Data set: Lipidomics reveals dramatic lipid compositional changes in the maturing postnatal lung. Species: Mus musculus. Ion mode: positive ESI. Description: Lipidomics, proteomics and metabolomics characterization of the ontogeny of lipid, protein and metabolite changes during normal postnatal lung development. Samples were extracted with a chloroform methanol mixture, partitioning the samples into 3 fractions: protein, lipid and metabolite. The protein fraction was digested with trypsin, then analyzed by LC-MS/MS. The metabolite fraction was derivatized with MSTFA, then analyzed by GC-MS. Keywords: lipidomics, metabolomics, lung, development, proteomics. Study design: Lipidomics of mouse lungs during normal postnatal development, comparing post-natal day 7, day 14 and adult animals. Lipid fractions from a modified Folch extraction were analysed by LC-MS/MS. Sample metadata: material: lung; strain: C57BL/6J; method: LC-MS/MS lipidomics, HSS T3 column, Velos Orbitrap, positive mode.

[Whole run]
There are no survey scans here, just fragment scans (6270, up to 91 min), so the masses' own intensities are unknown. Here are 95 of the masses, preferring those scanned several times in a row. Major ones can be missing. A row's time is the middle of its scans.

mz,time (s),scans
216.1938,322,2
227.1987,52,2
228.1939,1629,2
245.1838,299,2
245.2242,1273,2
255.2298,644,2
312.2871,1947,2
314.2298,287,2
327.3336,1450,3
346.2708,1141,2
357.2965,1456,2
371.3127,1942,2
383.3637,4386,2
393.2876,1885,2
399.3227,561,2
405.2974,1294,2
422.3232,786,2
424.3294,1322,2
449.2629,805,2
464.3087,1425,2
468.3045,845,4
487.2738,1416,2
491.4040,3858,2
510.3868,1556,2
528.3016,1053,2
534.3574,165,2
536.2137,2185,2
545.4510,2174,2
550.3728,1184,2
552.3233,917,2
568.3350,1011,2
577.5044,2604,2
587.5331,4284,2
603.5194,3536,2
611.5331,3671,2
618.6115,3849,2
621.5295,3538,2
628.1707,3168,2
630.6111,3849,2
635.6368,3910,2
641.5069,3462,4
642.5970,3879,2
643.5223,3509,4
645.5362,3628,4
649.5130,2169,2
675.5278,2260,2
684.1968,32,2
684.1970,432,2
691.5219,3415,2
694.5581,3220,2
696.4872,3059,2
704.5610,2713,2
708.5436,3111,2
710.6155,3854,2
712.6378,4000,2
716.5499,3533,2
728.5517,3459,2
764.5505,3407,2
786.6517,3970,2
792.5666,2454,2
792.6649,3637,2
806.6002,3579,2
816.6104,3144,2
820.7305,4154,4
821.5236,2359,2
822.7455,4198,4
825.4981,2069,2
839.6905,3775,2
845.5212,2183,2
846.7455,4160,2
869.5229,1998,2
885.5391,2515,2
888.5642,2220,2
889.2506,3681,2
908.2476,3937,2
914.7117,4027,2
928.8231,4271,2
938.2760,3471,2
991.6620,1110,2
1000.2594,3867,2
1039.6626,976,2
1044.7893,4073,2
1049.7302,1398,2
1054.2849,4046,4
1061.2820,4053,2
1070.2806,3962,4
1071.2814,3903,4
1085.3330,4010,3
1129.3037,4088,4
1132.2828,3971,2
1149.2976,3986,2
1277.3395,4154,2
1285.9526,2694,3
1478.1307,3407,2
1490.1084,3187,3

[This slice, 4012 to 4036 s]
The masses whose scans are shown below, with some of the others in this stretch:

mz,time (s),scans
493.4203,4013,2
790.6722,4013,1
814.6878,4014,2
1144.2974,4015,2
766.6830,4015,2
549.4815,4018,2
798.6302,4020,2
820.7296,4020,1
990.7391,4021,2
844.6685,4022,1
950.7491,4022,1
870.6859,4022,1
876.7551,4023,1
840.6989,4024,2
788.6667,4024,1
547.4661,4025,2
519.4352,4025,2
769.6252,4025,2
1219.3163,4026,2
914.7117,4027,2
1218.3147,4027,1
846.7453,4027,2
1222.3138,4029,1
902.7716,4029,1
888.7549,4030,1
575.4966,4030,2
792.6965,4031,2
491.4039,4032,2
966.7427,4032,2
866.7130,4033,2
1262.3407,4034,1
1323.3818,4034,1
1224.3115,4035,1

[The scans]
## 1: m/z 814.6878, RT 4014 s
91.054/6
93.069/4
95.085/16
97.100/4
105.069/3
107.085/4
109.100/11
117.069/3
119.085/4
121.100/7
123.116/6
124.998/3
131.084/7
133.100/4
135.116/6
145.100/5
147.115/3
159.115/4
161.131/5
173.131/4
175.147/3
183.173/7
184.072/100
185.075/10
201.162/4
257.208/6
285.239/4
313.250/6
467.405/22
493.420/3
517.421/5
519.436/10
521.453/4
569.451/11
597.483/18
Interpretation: [M+NH4]+ of TG 48:5, C51H88O6 (rule-based lipid annotation).
Fragment ions:
597.483: C39H65O4+
569.451: C37H61O4+
519.436: C33H59O4+
517.421: C33H57O4+
467.405: C29H55O4+
313.250: C22H33O+
257.208: C15H29O3+
183.173: C12H23O+
161.131: C12H17+
159.115: C12H15+
145.100: C11H13+
135.116: C10H15+
133.100: C10H13+
131.084: C10H11+
123.116: C9H15+
121.100: C9H13+
119.085: C9H11+
109.100: C8H13+
107.085: C8H11+
95.085: C7H11+
93.069: C7H9+
91.054: C7H7+

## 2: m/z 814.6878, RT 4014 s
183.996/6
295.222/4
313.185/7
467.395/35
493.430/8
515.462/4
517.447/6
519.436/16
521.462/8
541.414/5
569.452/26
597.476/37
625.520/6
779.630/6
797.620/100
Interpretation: The ion is C51H92NO6+. A better scan would help confirm this.

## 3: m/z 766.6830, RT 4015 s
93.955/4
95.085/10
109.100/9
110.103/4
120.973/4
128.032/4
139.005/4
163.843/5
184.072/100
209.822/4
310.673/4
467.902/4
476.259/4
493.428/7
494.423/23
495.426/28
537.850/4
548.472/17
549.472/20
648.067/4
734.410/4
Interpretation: Small ions: 109.100 C8H13+, 95.085 C7H11+.

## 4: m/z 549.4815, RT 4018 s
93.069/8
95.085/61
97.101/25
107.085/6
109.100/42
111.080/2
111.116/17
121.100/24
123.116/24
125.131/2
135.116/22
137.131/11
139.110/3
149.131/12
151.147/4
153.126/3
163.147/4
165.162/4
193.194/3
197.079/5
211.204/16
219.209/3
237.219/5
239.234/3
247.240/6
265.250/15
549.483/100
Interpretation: Ion C35H65O4+, likely [M+H-H2O]+ of C35H66O5; structure open.
Fragment ions:
549.483: C35H65O4+ (precursor)
265.250: C18H33O+
247.240: C18H31+
237.219: C16H29O+
219.209: C16H27+
211.204: C14H27O+
197.079: C10H13O4+
193.194: C14H25+
165.162: C12H21+
163.147: C12H19+
153.126: C10H17O+
151.147: C11H19+
149.131: C11H17+
139.110: C9H15O+
137.131: C10H17+
135.116: C10H15+
123.116: C9H15+
121.100: C9H13+
111.116: C8H15+
109.100: C8H13+
107.085: C8H11+
97.101: C7H13+
95.085: C7H11+
93.069: C7H9+

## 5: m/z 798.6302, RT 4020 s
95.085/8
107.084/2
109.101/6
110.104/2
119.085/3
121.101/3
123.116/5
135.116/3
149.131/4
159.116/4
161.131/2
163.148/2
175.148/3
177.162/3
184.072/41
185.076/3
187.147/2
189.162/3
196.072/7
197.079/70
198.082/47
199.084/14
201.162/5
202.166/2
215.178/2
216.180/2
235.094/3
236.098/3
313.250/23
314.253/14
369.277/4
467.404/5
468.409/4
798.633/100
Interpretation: Lipid: PC O-38:3 (C46H88NO7P, [M+H]+).
Fragment ions:
798.633: C46H89NO7P+ (precursor)
467.404: C29H55O4+
369.277: C25H37O2+
313.250: C22H33O+
201.162: C15H21+
197.079: C10H13O4+
196.072: C6H15NO4P+
184.072: C5H15NO4P+
177.162: C13H21+
159.116: C12H15+
149.131: C11H17+
135.116: C10H15+
123.116: C9H15+
121.101: C9H13+
119.085: C9H11+
109.101: C8H13+
95.085: C7H11+

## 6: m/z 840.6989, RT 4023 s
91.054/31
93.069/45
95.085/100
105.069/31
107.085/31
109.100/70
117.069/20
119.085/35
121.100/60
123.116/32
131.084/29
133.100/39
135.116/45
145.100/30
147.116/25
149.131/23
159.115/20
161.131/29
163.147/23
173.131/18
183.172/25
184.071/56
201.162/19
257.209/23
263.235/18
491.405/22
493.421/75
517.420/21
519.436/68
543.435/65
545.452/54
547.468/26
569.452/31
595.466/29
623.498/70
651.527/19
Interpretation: Level 3: TG 50:6 | C53H90O6 | [M+NH4]+.
Fragment ions:
623.498: C41H67O4+
595.466: C39H63O4+
569.452: C37H61O4+
547.468: C35H63O4+
545.452: C35H61O4+
543.435: C35H59O4+
519.436: C33H59O4+
517.420: C33H57O4+
493.421: C31H57O4+
491.405: C31H55O4+
263.235: C18H31O+
257.209: C15H29O3+
201.162: C15H21+
183.172: C12H23O+
173.131: C13H17+
163.147: C12H19+
161.131: C12H17+
159.115: C12H15+
149.131: C11H17+
147.116: C11H15+
145.100: C11H13+
135.116: C10H15+
133.100: C10H13+
131.084: C10H11+
123.116: C9H15+
121.100: C9H13+
119.085: C9H11+
117.069: C9H9+
109.100: C8H13+
107.085: C8H11+
105.069: C8H9+
95.085: C7H11+
93.069: C7H9+
91.054: C7H7+

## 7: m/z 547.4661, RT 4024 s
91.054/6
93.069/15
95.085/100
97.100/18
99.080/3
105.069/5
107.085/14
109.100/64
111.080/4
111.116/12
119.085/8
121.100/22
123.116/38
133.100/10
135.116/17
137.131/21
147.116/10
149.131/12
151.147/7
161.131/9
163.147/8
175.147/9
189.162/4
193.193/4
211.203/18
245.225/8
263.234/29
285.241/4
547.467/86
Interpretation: Ion C35H63O4+, likely [M+H-H2O]+ of C35H64O5; structure open.
Fragment ions:
547.467: C35H63O4+ (precursor)
285.241: C17H33O3+
263.234: C18H31O+
245.225: C18H29+
211.203: C14H27O+
175.147: C13H19+
163.147: C12H19+
161.131: C12H17+
151.147: C11H19+
149.131: C11H17+
147.116: C11H15+
137.131: C10H17+
135.116: C10H15+
133.100: C10H13+
123.116: C9H15+
121.100: C9H13+
119.085: C9H11+
111.116: C8H15+
109.100: C8H13+
107.085: C8H11+
105.069: C8H9+
97.100: C7H13+
95.085: C7H11+
93.069: C7H9+
91.054: C7H7+

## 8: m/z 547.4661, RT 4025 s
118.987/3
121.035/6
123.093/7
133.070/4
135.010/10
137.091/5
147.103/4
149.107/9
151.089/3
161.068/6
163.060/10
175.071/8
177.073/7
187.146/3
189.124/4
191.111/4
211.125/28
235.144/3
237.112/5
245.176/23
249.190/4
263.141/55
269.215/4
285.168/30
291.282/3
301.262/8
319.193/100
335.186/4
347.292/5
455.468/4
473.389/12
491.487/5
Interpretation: The ion is C35H63O4+. A better scan would help confirm this. Much of the strong signal is not assigned to this ion.

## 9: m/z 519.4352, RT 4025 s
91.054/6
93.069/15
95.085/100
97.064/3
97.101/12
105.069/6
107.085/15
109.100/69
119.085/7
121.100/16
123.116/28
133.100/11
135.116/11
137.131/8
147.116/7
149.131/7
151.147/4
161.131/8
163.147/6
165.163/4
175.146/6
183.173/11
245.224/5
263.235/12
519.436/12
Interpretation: The ion is C33H59O4+.
Fragment ions:
519.436: C33H59O4+ (precursor)
263.235: C18H31O+
245.224: C18H29+
183.173: C12H23O+
175.146: C13H19+
163.147: C12H19+
161.131: C12H17+
149.131: C11H17+
147.116: C11H15+
137.131: C10H17+
135.116: C10H15+
133.100: C10H13+
123.116: C9H15+
121.100: C9H13+
119.085: C9H11+
109.100: C8H13+
107.085: C8H11+
105.069: C8H9+
97.101: C7H13+
95.085: C7H11+
93.069: C7H9+
91.054: C7H7+

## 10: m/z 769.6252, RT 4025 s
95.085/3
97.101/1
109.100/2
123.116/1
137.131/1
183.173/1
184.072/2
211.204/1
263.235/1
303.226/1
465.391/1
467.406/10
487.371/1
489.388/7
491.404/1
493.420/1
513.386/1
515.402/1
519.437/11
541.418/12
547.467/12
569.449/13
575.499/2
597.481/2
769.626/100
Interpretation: Ion C47H86NaO6+, likely [M+Na]+ of C47H86O6; structure open.
Fragment ions:
769.626: C47H86NaO6+ (precursor)
597.481: C37H66NaO4+ (loss of C10H20O2)
575.499: C37H67O4+ (loss of C10H19NaO2)
569.449: C35H62NaO4+
541.418: C33H58NaO4+
519.437: C33H59O4+
515.402: C31H56NaO4+
513.386: C31H54NaO4+
491.404: C29H56NaO4+
489.388: C29H54NaO4+
487.371: C29H52NaO4+
467.406: C29H55O4+
465.391: C29H53O4+
303.226: C18H32NaO2+
263.235: C18H31O+
211.204: C14H27O+
183.173: C12H23O+
137.131: C10H17+
123.116: C9H15+
109.100: C8H13+
97.101: C7H13+
95.085: C7H11+

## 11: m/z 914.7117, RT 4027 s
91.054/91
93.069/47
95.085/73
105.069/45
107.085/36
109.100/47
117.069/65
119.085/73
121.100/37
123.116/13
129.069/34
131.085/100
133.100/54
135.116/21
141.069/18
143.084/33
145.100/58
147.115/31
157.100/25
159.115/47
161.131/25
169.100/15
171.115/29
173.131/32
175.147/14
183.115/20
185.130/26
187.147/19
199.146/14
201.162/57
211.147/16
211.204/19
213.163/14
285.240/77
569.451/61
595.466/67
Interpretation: Lipid: TG 56:11 (C59H92O6, [M+NH4]+).
Fragment ions:
595.466: C39H63O4+
569.451: C37H61O4+
285.240: C17H33O3+
213.163: C16H21+
211.204: C14H27O+
211.147: C16H19+
201.162: C15H21+
199.146: C15H19+
187.147: C14H19+
185.130: C14H17+
183.115: C14H15+
175.147: C13H19+
173.131: C13H17+
171.115: C13H15+
169.100: C13H13+
161.131: C12H17+
159.115: C12H15+
157.100: C12H13+
147.115: C11H15+
145.100: C11H13+
143.084: C11H11+
141.069: C11H9+
135.116: C10H15+
133.100: C10H13+
131.085: C10H11+
129.069: C10H9+
123.116: C9H15+
121.100: C9H13+
119.085: C9H11+
117.069: C9H9+
109.100: C8H13+
107.085: C8H11+
105.069: C8H9+
95.085: C7H11+
93.069: C7H9+
91.054: C7H7+

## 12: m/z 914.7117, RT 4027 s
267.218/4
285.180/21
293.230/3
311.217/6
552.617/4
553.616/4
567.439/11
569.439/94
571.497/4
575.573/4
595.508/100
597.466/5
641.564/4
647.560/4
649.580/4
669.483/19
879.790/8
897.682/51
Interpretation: The ion is C59H96NO6+. Class: Glycerolipids. A better scan would help confirm this.
Fragment ions:
669.483: C45H65O4+
595.508: C43H65N+•
569.439: C36H59NO4+•
567.439: C40H57NO+•

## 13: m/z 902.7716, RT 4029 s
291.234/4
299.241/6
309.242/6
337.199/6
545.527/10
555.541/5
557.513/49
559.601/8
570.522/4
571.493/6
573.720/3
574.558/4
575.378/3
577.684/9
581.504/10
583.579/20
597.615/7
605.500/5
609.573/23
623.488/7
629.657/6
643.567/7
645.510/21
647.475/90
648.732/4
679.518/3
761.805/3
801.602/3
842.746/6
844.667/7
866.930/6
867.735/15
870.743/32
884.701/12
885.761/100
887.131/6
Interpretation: Best ion formula, uncertain: C56H104NO7+.

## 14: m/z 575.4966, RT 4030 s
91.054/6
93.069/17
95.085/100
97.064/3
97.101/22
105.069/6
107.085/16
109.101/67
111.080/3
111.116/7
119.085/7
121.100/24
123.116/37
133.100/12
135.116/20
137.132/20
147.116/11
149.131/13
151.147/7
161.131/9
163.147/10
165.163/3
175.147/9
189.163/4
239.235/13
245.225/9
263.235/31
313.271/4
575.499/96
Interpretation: Ion C37H67O4+, likely [M+H-H2O]+ of C37H68O5; structure open. Class: Glycerolipids.
Fragment ions:
575.499: C37H67O4+ (precursor)
263.235: C18H31O+
245.225: C18H29+
239.235: C16H31O+
175.147: C13H19+
163.147: C12H19+
161.131: C12H17+
151.147: C11H19+
149.131: C11H17+
147.116: C11H15+
137.132: C10H17+
135.116: C10H15+
133.100: C10H13+
123.116: C9H15+
121.100: C9H13+
119.085: C9H11+
111.116: C8H15+
109.101: C8H13+
107.085: C8H11+
105.069: C8H9+
97.101: C7H13+
95.085: C7H11+
93.069: C7H9+
91.054: C7H7+

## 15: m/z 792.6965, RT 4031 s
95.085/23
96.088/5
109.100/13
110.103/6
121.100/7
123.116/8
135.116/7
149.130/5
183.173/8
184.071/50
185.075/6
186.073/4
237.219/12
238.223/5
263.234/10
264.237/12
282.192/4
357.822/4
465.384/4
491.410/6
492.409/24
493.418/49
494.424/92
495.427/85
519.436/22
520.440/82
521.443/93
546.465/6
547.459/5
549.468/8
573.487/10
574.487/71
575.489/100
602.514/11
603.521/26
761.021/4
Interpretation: Small ions: 135.116 C10H15+, 123.116 C9H15+, 121.100 C9H13+, 109.100 C8H13+, 95.085 C7H11+.

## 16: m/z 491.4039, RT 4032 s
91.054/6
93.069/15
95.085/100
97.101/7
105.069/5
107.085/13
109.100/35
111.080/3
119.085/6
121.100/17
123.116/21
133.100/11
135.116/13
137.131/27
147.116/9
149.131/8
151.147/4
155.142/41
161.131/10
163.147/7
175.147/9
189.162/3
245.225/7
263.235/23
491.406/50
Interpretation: Ion C31H55O4+, likely [M+H-H2O]+ of C31H56O5; structure open.
Fragment ions:
491.406: C31H55O4+ (precursor)
263.235: C18H31O+
245.225: C18H29+
175.147: C13H19+
163.147: C12H19+
161.131: C12H17+
155.142: C10H19O+
151.147: C11H19+
149.131: C11H17+
147.116: C11H15+
137.131: C10H17+
135.116: C10H15+
133.100: C10H13+
123.116: C9H15+
121.100: C9H13+
119.085: C9H11+
109.100: C8H13+
107.085: C8H11+
105.069: C8H9+
97.101: C7H13+
95.085: C7H11+
93.069: C7H9+
91.054: C7H7+

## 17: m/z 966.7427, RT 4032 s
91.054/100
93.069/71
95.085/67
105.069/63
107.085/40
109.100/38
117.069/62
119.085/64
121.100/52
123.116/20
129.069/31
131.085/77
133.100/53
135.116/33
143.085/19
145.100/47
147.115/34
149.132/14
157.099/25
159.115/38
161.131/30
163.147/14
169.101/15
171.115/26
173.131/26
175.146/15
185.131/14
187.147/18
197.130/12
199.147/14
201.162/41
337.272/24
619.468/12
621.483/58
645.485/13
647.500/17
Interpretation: Ion C63H100NO6+, likely [M+NH4]+ of C63H96O6; structure open. Class: Glycerolipids.
Fragment ions:
647.500: C43H67O4+
645.485: C43H65O4+
621.483: C41H65O4+
619.468: C41H63O4+
337.272: C21H37O3+
201.162: C15H21+
199.147: C15H19+
197.130: C15H17+
187.147: C14H19+
185.131: C14H17+
175.146: C13H19+
173.131: C13H17+
171.115: C13H15+
169.101: C13H13+
163.147: C12H19+
161.131: C12H17+
159.115: C12H15+
157.099: C12H13+
149.132: C11H17+
147.115: C11H15+
145.100: C11H13+
143.085: C11H11+
135.116: C10H15+
133.100: C10H13+
131.085: C10H11+
129.069: C10H9+
123.116: C9H15+
121.100: C9H13+
119.085: C9H11+
117.069: C9H9+
109.100: C8H13+
107.085: C8H11+
105.069: C8H9+
95.085: C7H11+
93.069: C7H9+
91.054: C7H7+

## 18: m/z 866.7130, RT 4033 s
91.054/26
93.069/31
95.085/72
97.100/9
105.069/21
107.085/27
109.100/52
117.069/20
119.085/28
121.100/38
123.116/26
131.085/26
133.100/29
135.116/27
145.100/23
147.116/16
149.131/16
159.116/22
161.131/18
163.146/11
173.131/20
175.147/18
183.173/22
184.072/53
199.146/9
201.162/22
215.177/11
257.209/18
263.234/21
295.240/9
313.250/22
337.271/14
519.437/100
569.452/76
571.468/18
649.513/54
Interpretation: Lipid: TG 52:7 (C55H92O6, [M+NH4]+).
Fragment ions:
649.513: C43H69O4+
571.468: C37H63O4+
569.452: C37H61O4+
519.437: C33H59O4+
337.271: C21H37O3+
313.250: C22H33O+
295.240: C22H31+
263.234: C18H31O+
257.209: C15H29O3+
215.177: C16H23+
201.162: C15H21+
199.146: C15H19+
183.173: C12H23O+
175.147: C13H19+
173.131: C13H17+
163.146: C12H19+
161.131: C12H17+
159.116: C12H15+
149.131: C11H17+
147.116: C11H15+
145.100: C11H13+
135.116: C10H15+
133.100: C10H13+
131.085: C10H11+
123.116: C9H15+
121.100: C9H13+
119.085: C9H11+
117.069: C9H9+
109.100: C8H13+
107.085: C8H11+
105.069: C8H9+
97.100: C7H13+
95.085: C7H11+
93.069: C7H9+
91.054: C7H7+

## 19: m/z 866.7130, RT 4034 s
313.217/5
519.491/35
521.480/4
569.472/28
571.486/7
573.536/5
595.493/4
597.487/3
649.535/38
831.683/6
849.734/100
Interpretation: The ion is C55H96NO6+. A better scan would help confirm this.

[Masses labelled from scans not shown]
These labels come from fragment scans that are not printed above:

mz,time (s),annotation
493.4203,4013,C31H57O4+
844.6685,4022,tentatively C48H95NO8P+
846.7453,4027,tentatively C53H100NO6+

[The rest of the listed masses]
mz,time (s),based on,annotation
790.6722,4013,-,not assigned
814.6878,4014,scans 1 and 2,"TG 48:5, C51H88O6 [M+NH4]+"
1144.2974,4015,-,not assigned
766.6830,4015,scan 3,not assigned
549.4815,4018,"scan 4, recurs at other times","probably C35H66O5 [M+H-H2O]+ (perhaps background, or a peak's tail)"
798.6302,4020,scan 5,"PC O-38:3, C46H88NO7P [M+H]+"
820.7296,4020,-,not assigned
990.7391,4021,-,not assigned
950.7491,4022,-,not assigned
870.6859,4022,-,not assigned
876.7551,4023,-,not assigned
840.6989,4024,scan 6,"TG 50:6, C53H90O6 [M+NH4]+"
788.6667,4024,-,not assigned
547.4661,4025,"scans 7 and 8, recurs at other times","probably C35H64O5 [M+H-H2O]+ (perhaps background, or a peak's tail)"
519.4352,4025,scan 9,C33H59O4+
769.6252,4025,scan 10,probably C47H86O6 [M+Na]+
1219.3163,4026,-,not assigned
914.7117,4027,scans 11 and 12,"TG 56:11, C59H92O6 [M+NH4]+"
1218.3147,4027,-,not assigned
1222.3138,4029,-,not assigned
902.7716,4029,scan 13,tentatively C56H104NO7+
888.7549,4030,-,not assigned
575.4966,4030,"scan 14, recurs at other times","probably C37H68O5 [M+H-H2O]+ (perhaps background, or a peak's tail)"
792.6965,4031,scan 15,not assigned
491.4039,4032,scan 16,probably C31H56O5 [M+H-H2O]+
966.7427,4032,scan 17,probably C63H96O6 [M+NH4]+
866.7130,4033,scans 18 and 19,"TG 52:7, C55H92O6 [M+NH4]+"
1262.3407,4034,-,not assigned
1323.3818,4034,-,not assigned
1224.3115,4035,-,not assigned